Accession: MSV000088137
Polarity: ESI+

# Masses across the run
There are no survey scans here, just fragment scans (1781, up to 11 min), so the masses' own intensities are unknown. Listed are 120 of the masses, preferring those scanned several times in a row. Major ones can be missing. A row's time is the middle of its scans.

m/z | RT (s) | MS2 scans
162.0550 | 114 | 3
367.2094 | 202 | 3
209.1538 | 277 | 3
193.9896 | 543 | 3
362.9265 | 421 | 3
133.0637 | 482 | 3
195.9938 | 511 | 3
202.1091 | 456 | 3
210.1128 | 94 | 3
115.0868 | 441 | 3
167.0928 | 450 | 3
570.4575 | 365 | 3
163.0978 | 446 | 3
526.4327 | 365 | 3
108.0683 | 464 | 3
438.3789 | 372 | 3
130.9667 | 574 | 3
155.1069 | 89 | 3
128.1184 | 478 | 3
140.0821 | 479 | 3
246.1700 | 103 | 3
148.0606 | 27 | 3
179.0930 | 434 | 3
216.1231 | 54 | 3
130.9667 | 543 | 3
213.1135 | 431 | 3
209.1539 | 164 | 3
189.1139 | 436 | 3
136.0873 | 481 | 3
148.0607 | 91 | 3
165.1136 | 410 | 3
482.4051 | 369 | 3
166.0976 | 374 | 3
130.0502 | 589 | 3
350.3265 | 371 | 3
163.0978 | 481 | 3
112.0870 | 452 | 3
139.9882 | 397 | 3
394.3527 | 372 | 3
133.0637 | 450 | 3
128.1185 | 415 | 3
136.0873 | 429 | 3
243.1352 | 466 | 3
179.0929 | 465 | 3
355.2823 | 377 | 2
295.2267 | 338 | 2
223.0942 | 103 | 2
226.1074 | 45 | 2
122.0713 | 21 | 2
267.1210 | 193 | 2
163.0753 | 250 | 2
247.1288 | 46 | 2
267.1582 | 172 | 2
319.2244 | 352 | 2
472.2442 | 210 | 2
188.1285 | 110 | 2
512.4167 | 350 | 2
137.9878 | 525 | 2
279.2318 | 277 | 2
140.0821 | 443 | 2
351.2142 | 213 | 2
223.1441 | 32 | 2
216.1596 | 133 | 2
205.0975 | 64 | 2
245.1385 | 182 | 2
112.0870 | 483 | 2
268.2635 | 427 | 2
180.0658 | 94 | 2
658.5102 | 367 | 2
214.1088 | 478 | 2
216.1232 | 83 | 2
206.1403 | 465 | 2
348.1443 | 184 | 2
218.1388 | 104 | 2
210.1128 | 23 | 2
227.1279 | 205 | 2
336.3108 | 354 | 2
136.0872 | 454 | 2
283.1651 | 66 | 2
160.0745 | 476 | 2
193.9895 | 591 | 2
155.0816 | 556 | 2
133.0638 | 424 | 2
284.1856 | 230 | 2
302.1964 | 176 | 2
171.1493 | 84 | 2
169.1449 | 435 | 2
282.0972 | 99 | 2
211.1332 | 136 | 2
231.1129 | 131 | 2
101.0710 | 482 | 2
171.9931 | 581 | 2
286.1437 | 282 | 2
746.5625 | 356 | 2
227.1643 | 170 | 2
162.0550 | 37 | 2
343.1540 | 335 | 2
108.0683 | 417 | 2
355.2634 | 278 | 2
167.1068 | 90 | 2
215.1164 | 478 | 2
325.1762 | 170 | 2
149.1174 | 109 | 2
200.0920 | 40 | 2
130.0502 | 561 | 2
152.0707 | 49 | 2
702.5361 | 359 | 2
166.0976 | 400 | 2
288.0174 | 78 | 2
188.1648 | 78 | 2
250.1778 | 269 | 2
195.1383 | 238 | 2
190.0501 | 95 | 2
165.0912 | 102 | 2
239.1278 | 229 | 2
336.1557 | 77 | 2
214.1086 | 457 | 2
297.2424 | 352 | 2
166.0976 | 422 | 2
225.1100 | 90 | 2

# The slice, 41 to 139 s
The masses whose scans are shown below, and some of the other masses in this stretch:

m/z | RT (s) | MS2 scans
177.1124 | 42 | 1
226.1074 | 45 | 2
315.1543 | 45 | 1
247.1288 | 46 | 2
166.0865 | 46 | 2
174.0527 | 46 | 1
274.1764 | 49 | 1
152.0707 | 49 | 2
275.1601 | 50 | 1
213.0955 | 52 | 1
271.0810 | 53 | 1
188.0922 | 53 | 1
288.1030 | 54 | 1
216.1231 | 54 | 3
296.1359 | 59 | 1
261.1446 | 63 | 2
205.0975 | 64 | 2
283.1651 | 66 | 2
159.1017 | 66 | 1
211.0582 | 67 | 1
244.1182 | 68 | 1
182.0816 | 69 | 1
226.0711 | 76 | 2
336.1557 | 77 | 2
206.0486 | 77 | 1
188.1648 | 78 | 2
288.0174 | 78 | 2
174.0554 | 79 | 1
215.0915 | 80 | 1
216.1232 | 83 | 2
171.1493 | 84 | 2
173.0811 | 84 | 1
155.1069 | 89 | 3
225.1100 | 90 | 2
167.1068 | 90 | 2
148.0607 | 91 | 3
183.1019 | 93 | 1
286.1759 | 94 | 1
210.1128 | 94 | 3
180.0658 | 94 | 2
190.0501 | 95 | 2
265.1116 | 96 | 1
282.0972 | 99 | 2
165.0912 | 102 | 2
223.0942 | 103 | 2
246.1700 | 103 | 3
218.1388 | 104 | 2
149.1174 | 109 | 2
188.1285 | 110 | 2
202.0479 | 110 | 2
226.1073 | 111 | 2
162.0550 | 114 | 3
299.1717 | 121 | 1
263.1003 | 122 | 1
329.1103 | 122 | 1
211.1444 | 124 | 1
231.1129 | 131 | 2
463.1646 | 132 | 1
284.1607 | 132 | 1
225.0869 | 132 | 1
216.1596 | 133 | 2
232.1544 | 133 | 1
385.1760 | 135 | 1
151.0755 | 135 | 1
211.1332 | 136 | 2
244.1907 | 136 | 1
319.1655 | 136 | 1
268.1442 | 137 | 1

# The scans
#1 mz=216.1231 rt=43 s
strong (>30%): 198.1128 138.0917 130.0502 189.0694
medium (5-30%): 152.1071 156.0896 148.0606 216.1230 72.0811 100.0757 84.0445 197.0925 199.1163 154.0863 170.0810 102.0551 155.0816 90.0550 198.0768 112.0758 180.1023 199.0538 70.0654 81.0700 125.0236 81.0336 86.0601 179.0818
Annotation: Likely formula C10H17NO4 ([M+H]+, ion C10H18NO4+).
Possible structures for C10H17NO4 [M+H]+ (probability):
2-(cyclopentylamino)pentanedioic acid, O=C(O)CCC(NC1CCCC1)C(=O)O: 0.19
not listed: 0.81
Peak formulas, by exact mass:
70.0654: C4H8N+
72.0811: C4H10N+
81.0336: C5H5O+
81.0700: C6H9+
84.0445: C4H6NO+
86.0601: C4H8NO+
90.0550: C3H8NO2+
100.0757: C5H10NO+
102.0551: C4H8NO2+
112.0758: C6H10NO+
130.0502: C5H8NO3+ (C5H10O lost)
138.0917: C8H12NO+ (C2H6O3 lost)
148.0606: C5H10NO4+ (C5H8 lost)
152.1071: C9H14NO+ (CH2O2 + H2O lost)
154.0863: C8H12NO2+ (C2H6O2 lost)
170.0810: C8H12NO3+ (C2H6O lost)
180.1023: C10H14NO2+ (2 H2O lost)
198.1128: C10H16NO3+ (H2O lost)
216.1230: C10H18NO4+ (precursor)

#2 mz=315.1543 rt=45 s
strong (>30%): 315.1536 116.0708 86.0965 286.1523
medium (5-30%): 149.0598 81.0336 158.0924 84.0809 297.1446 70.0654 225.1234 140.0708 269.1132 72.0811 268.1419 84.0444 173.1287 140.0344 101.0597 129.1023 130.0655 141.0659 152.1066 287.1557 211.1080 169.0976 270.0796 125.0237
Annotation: Best ion formula, uncertain: C14H23N2O6+. This scan alone may not settle the call.
Peak formulas, by exact mass:
70.0654: C4H8N+
72.0811: C4H10N+
81.0336: C5H5O+
84.0444: C4H6NO+
84.0809: C5H10N+
86.0965: C5H12N+
101.0597: C5H9O2+
116.0708: C5H10NO2+
125.0237: C6H5O3+
129.1023: C6H13N2O+
130.0655: C9H8N+
140.0344: C6H6NO3+
140.0708: C7H10NO2+
141.0659: C6H9N2O2+
149.0598: C9H9O2+
152.1066: C9H14NO+
169.0976: C8H13N2O2+
173.1287: C8H17N2O2+
211.1080: C10H15N2O3+
225.1234: C11H17N2O3+ (C3H6O3 lost)
268.1419: C13H20N2O4+•
269.1132: C12H17N2O5+ (C2H6O lost)
286.1523: C13H22N2O5+•
297.1446: C14H21N2O5+ (H2O lost)
315.1536: C14H23N2O6+ (precursor)

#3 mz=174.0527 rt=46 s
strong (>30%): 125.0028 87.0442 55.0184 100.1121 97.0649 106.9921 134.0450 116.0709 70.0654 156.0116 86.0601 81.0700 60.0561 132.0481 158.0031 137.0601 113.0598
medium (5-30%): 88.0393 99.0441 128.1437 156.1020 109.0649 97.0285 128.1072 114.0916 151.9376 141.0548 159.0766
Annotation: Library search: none. Formula: undetermined. Small ions: 141.0548 C7H9O3+, 137.0601 C8H9O2+, 113.0598 C6H9O2+, 109.0649 C7H9O+, 99.0441 C5H7O2+, 97.0649 C6H9O+, 97.0285 C5H5O2+, 88.0393 C3H6NO2+, 86.0601 C4H8NO+, 81.0700 C6H9+, 70.0654 C4H8N+, 55.0184 C3H3O+. Possible markers: 70.0654 (proline immonium).

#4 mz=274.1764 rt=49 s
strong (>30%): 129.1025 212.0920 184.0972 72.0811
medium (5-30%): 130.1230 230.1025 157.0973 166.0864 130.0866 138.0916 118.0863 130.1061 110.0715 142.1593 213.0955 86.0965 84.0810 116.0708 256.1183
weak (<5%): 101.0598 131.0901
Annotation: Likely formula C12H23N3O4 ([M+H]+, ion C12H24N3O4+). This scan alone may not settle the call.
Peak formulas, by exact mass:
72.0811: C4H10N+
84.0810: C5H10N+
86.0965: C5H12N+
101.0598: C5H9O2+
110.0715: C5H8N3+
116.0708: C5H10NO2+
118.0863: C5H12NO2+
129.1025: C6H13N2O+
130.0866: C6H12NO2+
130.1230: C7H16NO+
138.0916: C8H12NO+
142.1593: C9H20N+
157.0973: C7H13N2O2+
166.0864: C9H12NO2+
184.0972: C9H14NO3+ (C3H10N2O lost)

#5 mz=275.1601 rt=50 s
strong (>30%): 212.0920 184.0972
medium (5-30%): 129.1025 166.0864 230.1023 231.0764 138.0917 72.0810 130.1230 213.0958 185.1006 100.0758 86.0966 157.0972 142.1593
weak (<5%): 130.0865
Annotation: Best ion formula, uncertain: C12H23N2O5+.
Peak formulas, by exact mass:
72.0810: C4H10N+
86.0966: C5H12N+
100.0758: C5H10NO+
129.1025: C6H13N2O+
130.0865: C6H12NO2+
130.1230: C7H16NO+
138.0917: C8H12NO+
142.1593: C9H20N+
157.0972: C7H13N2O2+
166.0864: C9H12NO2+
184.0972: C9H14NO3+ (C3H9NO2 lost)
212.0920: C10H14NO4+
230.1023: C10H16NO5+ (C2H7N lost)

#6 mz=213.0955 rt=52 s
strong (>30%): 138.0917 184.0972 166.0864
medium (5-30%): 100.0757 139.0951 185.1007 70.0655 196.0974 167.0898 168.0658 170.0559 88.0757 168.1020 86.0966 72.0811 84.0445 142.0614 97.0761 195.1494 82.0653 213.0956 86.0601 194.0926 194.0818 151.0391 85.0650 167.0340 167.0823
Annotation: The ion is C10H14NO4+. What was isolated is the M+1 isotope of that ion.

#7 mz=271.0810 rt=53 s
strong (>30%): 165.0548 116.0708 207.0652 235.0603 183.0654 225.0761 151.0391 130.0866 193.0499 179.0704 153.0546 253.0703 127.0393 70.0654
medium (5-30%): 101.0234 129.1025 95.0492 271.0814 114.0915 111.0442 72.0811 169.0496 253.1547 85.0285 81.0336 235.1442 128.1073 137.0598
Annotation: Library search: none. Formula: undetermined. Neutral losses: H2O to 253.0703, 2 H2O to 235.0603, CH2O2 to 225.0761, CH2O2 + H2O to 207.0652. Small ions: 169.0496 C8H9O4+, 153.0546 C8H9O3+, 127.0393 C6H7O3+, 116.0708 C5H10NO2+, 111.0442 C6H7O2+, 101.0234 C4H5O3+, 95.0492 C6H7O+, 85.0285 C4H5O2+, 81.0336 C5H5O+, 70.0654 C4H8N+. Possible markers: 70.0654 (proline immonium).

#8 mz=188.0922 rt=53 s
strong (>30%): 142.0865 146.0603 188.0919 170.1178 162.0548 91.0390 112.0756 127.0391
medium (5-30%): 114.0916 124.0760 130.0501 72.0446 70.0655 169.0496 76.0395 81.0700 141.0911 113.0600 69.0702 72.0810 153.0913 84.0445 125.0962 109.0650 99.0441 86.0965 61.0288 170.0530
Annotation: Best ion formula, uncertain: C8H14NO4+.
Peak formulas, by exact mass:
61.0288: C2H5O2+
69.0702: C5H9+
70.0655: C4H8N+
72.0446: C3H6NO+
72.0810: C4H10N+
76.0395: C2H6NO2+
81.0700: C6H9+
84.0445: C4H6NO+
86.0965: C5H12N+
91.0390: C3H7O3+ (C5H7NO lost)
99.0441: C5H7O2+ (C3H7NO2 lost)
109.0650: C7H9O+ (CH5NO3 lost)
112.0756: C6H10NO+ (C2H4O3 lost)
113.0600: C6H9O2+ (C2H5NO2 lost)
114.0916: C6H12NO+ (C2H2O3 lost)
124.0760: C7H10NO+ (CH2O2 + H2O lost)
127.0391: C6H7O3+ (C2H7NO lost)
130.0501: C5H8NO3+ (C3H6O lost)
142.0865: C7H12NO2+ (CH2O2 lost)
188.0919: C8H14NO4+ (precursor)

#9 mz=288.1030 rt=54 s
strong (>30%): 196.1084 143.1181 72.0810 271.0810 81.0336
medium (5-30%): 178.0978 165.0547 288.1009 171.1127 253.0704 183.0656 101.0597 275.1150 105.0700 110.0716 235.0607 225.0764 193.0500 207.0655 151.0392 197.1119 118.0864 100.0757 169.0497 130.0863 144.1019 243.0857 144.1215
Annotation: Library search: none. Formula: undetermined. Small ions: 171.1127 C8H15N2O2+, 169.0497 C8H9O4+, 144.1019 C7H14NO2+, 143.1181 C7H15N2O+, 130.0863 C6H12NO2+, 118.0864 C5H12NO2+, 110.0716 C5H8N3+, 105.0700 C8H9+, 101.0597 C5H9O2+, 100.0757 C5H10NO+, 81.0336 C5H5O+, 72.0810 C4H10N+.

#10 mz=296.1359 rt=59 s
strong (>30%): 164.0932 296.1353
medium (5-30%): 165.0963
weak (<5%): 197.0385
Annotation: Tentatively N6,N6-Dimethyladenosine, CN(C)c1ncnc2c1ncn2C1OC(CO)C(O)C1O or a related isomer (C12H17N5O4, [M+H]+). Likely class: Purine nucleosides.
Peak formulas, by exact mass:
164.0932: C7H10N5+
296.1353: C12H18N5O4+ (precursor)

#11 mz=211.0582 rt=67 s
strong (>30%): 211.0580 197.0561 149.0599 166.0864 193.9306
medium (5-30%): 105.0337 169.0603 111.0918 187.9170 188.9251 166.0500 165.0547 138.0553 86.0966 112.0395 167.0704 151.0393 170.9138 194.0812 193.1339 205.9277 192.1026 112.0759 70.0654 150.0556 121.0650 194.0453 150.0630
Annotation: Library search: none. Formula: undetermined. Small ions: 169.0603 C7H9N2O3+, 138.0553 C7H8NO2+.

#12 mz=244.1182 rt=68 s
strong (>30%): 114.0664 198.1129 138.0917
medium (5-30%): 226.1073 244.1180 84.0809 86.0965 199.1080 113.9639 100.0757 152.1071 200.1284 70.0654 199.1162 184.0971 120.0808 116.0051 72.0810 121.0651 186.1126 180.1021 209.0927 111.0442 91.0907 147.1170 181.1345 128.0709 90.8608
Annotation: Likely formula C11H17NO5 ([M+H]+, ion C11H18NO5+). Likely class: Carboxylic acids and derivatives.
Possible structures for C11H17NO5 [M+H]+ (probability):
O=C(O)CCCC(C(=O)O)N1CCCCC1=O (in silico): 0.08
CC(C)C(NC(=O)CC=CCC(=O)O)C(=O)O (in silico): 0.05
not listed: 0.87
Peak formulas, by exact mass:
70.0654: C4H8N+
72.0810: C4H10N+
84.0809: C5H10N+
86.0965: C5H12N+
100.0757: C5H10NO+
111.0442: C6H7O2+
120.0808: C8H10N+
121.0651: C8H9O+
128.0709: C6H10NO2+
138.0917: C8H12NO+
152.1071: C9H14NO+ (C2H4O4 lost)
180.1021: C10H14NO2+ (CH2O2 + H2O lost)
184.0971: C9H14NO3+ (C2H4O2 lost)
186.1126: C9H16NO3+ (C2H2O2 lost)
198.1129: C10H16NO3+ (CH2O2 lost)
200.1284: C10H18NO3+ (CO2 lost)
226.1073: C11H16NO4+ (H2O lost)
244.1180: C11H18NO5+ (precursor)

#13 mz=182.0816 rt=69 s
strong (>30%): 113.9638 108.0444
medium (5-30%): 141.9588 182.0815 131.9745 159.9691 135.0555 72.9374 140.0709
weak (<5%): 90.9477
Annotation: Likely formula C9H11NO3 ([M+H]+, ion C9H12NO3+). Much of the strong signal is not assigned to this ion.

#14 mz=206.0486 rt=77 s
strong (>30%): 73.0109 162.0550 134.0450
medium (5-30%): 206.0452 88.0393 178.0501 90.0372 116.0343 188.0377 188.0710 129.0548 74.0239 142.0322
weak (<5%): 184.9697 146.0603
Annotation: Likely formula C7H11NO4S ([M+H]+, ion C7H12NO4S+). Likely class: Carboxylic acids and derivatives.
Possible structures for C7H11NO4S [M+H]+ (probability):
CCC(=S)NC(CC(=O)O)C(=O)O (in silico): 0.19
not listed: 0.81
Peak formulas, by exact mass:
73.0109: C3H5S+
74.0239: C2H4NO2+
88.0393: C3H6NO2+
90.0372: C3H8NS+
116.0343: C4H6NO3+ (C3H6OS lost)
129.0548: C6H9O3+ (CH3NOS lost)
134.0450: C4H8NO4+ (C3H4S lost)
142.0322: C6H8NOS+ (CH2O2 + H2O lost)
188.0377: C7H10NO3S+ (H2O lost)

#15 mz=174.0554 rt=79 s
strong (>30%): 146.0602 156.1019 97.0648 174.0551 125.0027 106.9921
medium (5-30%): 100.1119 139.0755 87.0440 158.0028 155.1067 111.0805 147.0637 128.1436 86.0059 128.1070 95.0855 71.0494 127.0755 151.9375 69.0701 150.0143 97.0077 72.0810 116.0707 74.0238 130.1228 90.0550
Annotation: Likely formula C10H7NO2 ([M+H]+, ion C10H8NO2+). Much of the strong signal is not assigned to this ion.

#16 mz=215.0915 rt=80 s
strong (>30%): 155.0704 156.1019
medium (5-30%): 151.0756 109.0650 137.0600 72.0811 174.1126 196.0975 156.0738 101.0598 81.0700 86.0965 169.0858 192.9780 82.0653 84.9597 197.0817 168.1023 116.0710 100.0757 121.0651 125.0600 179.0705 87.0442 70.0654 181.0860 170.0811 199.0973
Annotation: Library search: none. Formula: undetermined. Neutral losses: CH2O2 to 169.0858, C2H4O2 to 155.0704, CH2O2 + H2O to 151.0756. Small ions: 170.0811 C8H12NO3+, 155.0704 C8H11O3+, 151.0756 C9H11O2+, 137.0600 C8H9O2+, 125.0600 C7H9O2+, 121.0651 C8H9O+, 109.0650 C7H9O+, 101.0598 C5H9O2+, 87.0442 C4H7O2+, 82.0653 C5H8N+, 81.0700 C6H9+, 72.0811 C4H10N+, 70.0654 C4H8N+.

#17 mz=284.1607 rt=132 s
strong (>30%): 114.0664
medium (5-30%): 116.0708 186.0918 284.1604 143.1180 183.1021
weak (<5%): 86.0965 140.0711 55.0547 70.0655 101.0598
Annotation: Best ion formula, uncertain: C13H22N3O4+. This ion alone may not settle the call.
Peak formulas, by exact mass:
55.0547: C4H7+
70.0655: C4H8N+
86.0965: C5H12N+
101.0598: C5H9O2+
114.0664: C4H8N3O+
140.0711: C7H10NO2+
143.1180: C7H15N2O+
183.1021: C10H15O3+
186.0918: C12H12NO+
284.1604: C13H22N3O4+ (precursor)

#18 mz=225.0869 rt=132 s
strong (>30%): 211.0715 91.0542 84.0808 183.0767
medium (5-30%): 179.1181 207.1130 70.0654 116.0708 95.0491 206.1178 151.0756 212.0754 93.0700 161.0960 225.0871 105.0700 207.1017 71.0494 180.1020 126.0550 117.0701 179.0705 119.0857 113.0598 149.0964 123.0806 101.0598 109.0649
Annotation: Likely formula C10H12N2O4 ([M+H]+, ion C10H13N2O4+).
Possible structures for C10H12N2O4 [M+H]+ (probability):
1,2,3,4-tetramethyl-5,6-dinitrobenzene, Cc1c(C)c(C)c([N+](=O)[O-])c([N+](=O)[O-])c1C: 0.20
not listed: 0.80
Peak formulas, by exact mass:
70.0654: C4H8N+
71.0494: C4H7O+
84.0808: C5H10N+
91.0542: C7H7+
93.0700: C7H9+
95.0491: C6H7O+
101.0598: C5H9O2+
105.0700: C8H9+
109.0649: C7H9O+
113.0598: C6H9O2+
116.0708: C5H10NO2+
117.0701: C9H9+
119.0857: C9H11+
123.0806: C8H11O+
126.0550: C6H8NO2+ (C4H5NO2 lost)
151.0756: C9H11O2+ (CH2N2O2 lost)
183.0767: C8H11N2O3+ (C2H2O lost)
211.0715: C9H11N2O4+ (CH2 lost)
225.0871: C10H13N2O4+ (precursor)

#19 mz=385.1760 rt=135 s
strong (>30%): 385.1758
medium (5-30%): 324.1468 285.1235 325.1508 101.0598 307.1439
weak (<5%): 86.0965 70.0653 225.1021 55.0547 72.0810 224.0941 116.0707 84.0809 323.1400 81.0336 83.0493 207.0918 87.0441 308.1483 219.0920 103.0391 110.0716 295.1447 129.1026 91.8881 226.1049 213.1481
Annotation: Best ion formula, uncertain: C21H25N2O5+. This scan alone may not settle the call.
Peak formulas, by exact mass:
55.0547: C4H7+
70.0653: C4H8N+
72.0810: C4H10N+
81.0336: C5H5O+
83.0493: C5H7O+
84.0809: C5H10N+
86.0965: C5H12N+
87.0441: C4H7O2+
101.0598: C5H9O2+
103.0391: C4H7O3+
116.0707: C5H10NO2+
129.1026: C6H13N2O+
207.0918: C14H11N2+
219.0920: C15H11N2+
224.0941: C14H12N2O+•
225.1021: C14H13N2O+
285.1235: C16H17N2O3+
295.1447: C18H19N2O2+ (C3H6O3 lost)
307.1439: C19H19N2O2+ (C2H6O3 lost)
323.1400: C19H19N2O3+ (C2H6O2 lost)
324.1468: C19H20N2O3+•
385.1758: C21H25N2O5+ (precursor)

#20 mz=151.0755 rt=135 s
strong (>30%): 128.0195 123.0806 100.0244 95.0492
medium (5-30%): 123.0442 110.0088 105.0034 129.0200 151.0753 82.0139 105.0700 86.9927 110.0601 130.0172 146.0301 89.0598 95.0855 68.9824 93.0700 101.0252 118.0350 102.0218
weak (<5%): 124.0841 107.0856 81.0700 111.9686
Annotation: The ion is C9H11O2+. Much of the strong signal is not assigned to this ion.

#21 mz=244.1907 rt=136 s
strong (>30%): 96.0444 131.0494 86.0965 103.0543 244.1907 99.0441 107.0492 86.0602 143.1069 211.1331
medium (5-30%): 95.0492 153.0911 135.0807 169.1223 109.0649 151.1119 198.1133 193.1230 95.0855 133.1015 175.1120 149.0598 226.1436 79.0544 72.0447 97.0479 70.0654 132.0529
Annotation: Best ion formula, uncertain: C13H26NO3+.
Peak formulas, by exact mass:
70.0654: C4H8N+
72.0447: C3H6NO+
79.0544: C6H7+
86.0602: C4H8NO+
86.0965: C5H12N+
95.0492: C6H7O+
95.0855: C7H11+
96.0444: C5H6NO+
99.0441: C5H7O2+
103.0543: C8H7+
107.0492: C7H7O+
109.0649: C7H9O+
133.1015: C10H13+
143.1069: C8H15O2+
151.1119: C10H15O+
169.1223: C10H17O2+ (C3H9NO lost)
244.1907: C13H26NO3+ (precursor)

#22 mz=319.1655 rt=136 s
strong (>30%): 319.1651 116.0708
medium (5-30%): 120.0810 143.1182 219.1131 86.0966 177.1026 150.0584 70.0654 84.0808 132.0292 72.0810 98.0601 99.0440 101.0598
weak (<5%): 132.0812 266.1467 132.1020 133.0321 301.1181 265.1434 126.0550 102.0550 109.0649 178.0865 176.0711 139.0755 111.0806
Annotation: Best ion formula, uncertain: C17H23N2O4+. This ion alone may not settle the call.
Peak formulas, by exact mass:
70.0654: C4H8N+
72.0810: C4H10N+
84.0808: C5H10N+
86.0966: C5H12N+
98.0601: C5H8NO+
99.0440: C5H7O2+
101.0598: C5H9O2+
102.0550: C4H8NO2+
109.0649: C7H9O+
111.0806: C7H11O+
116.0708: C5H10NO2+
120.0810: C8H10N+
126.0550: C6H8NO2+
132.0292: C4H6NO4+
132.0812: C9H10N+
132.1020: C6H14NO2+
139.0755: C8H11O2+
143.1182: C7H15N2O+
176.0711: C10H10NO2+
177.1026: C10H13N2O+
178.0865: C10H12NO2+
219.1131: C12H15N2O2+
265.1434: C15H21O4+ (C2H2N2 lost)
319.1651: C17H23N2O4+ (precursor)

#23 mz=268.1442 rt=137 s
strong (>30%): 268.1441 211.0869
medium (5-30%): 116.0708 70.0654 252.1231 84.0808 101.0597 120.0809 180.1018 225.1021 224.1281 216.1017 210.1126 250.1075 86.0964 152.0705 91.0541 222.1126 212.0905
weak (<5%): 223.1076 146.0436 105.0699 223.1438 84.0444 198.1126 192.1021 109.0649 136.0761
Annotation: Best ion formula, uncertain: C16H18N3O+.

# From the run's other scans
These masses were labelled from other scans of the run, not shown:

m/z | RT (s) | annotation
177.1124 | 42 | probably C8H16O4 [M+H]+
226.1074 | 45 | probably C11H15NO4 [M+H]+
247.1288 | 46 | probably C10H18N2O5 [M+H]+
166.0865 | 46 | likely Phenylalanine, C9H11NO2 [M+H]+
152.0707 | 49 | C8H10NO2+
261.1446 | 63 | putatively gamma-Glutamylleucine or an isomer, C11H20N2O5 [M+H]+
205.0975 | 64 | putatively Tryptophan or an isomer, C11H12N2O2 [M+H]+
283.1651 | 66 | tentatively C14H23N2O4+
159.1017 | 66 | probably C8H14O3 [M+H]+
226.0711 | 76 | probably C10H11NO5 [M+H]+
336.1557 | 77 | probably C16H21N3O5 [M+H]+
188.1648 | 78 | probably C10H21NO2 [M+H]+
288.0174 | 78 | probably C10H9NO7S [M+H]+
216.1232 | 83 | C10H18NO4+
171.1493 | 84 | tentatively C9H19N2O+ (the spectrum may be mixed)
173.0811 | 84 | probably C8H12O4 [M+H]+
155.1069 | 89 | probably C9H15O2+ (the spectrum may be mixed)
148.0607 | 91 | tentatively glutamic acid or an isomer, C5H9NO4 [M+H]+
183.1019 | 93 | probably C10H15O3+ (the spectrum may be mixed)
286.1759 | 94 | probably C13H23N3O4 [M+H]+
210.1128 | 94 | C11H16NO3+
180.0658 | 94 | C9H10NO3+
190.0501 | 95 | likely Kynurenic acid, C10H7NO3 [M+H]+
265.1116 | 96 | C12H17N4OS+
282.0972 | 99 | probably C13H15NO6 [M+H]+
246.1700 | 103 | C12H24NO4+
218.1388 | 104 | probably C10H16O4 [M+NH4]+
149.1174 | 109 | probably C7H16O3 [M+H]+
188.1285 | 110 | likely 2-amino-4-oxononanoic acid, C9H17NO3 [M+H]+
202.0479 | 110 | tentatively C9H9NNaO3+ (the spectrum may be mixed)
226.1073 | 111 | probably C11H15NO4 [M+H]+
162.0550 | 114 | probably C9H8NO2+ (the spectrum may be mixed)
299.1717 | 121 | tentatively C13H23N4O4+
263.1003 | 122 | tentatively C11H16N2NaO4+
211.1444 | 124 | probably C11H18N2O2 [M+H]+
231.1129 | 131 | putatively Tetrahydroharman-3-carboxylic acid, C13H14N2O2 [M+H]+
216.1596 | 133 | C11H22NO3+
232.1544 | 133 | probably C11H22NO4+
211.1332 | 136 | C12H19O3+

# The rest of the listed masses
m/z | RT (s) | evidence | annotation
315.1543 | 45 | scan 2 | tentatively C14H23N2O6+
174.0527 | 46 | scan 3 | unknown
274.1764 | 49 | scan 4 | probably C12H23N3O4 [M+H]+
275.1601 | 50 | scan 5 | tentatively C12H23N2O5+
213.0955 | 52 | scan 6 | perhaps an isotope peak of C10H14NO4+
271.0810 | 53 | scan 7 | unknown
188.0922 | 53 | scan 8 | tentatively C8H14NO4+
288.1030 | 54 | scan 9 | unknown
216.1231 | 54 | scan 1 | probably C10H17NO4 [M+H]+
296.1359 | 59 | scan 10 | tentatively N6,N6-Dimethyladenosine or an isomer, C12H17N5O4 [M+H]+
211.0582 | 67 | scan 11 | unknown
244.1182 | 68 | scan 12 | probably C11H17NO5 [M+H]+
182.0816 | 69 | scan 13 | probably C9H11NO3 [M+H]+ (the spectrum may be mixed)
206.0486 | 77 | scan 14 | probably C7H11NO4S [M+H]+
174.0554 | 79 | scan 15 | probably C10H7NO2 [M+H]+ (the spectrum may be mixed)
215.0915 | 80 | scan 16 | unknown
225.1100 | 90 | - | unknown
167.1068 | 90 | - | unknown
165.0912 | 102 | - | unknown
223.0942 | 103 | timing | probably [M+Na]+ of the molecule that gives 218.1388 (C10H16O4)
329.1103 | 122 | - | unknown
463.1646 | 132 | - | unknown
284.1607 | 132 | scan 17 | tentatively C13H22N3O4+
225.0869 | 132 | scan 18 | probably C10H12N2O4 [M+H]+
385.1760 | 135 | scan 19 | tentatively C21H25N2O5+
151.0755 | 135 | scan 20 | probably C9H11O2+ (the spectrum may be mixed)
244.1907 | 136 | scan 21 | tentatively C13H26NO3+
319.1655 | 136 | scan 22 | tentatively C17H23N2O4+
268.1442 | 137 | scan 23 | tentatively C16H18N3O+

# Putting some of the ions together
- At 104 s, 2 masses probably come from one molecule, C10H16O4: 218.1388 [M+NH4]+ and 223.0942 [M+Na]+.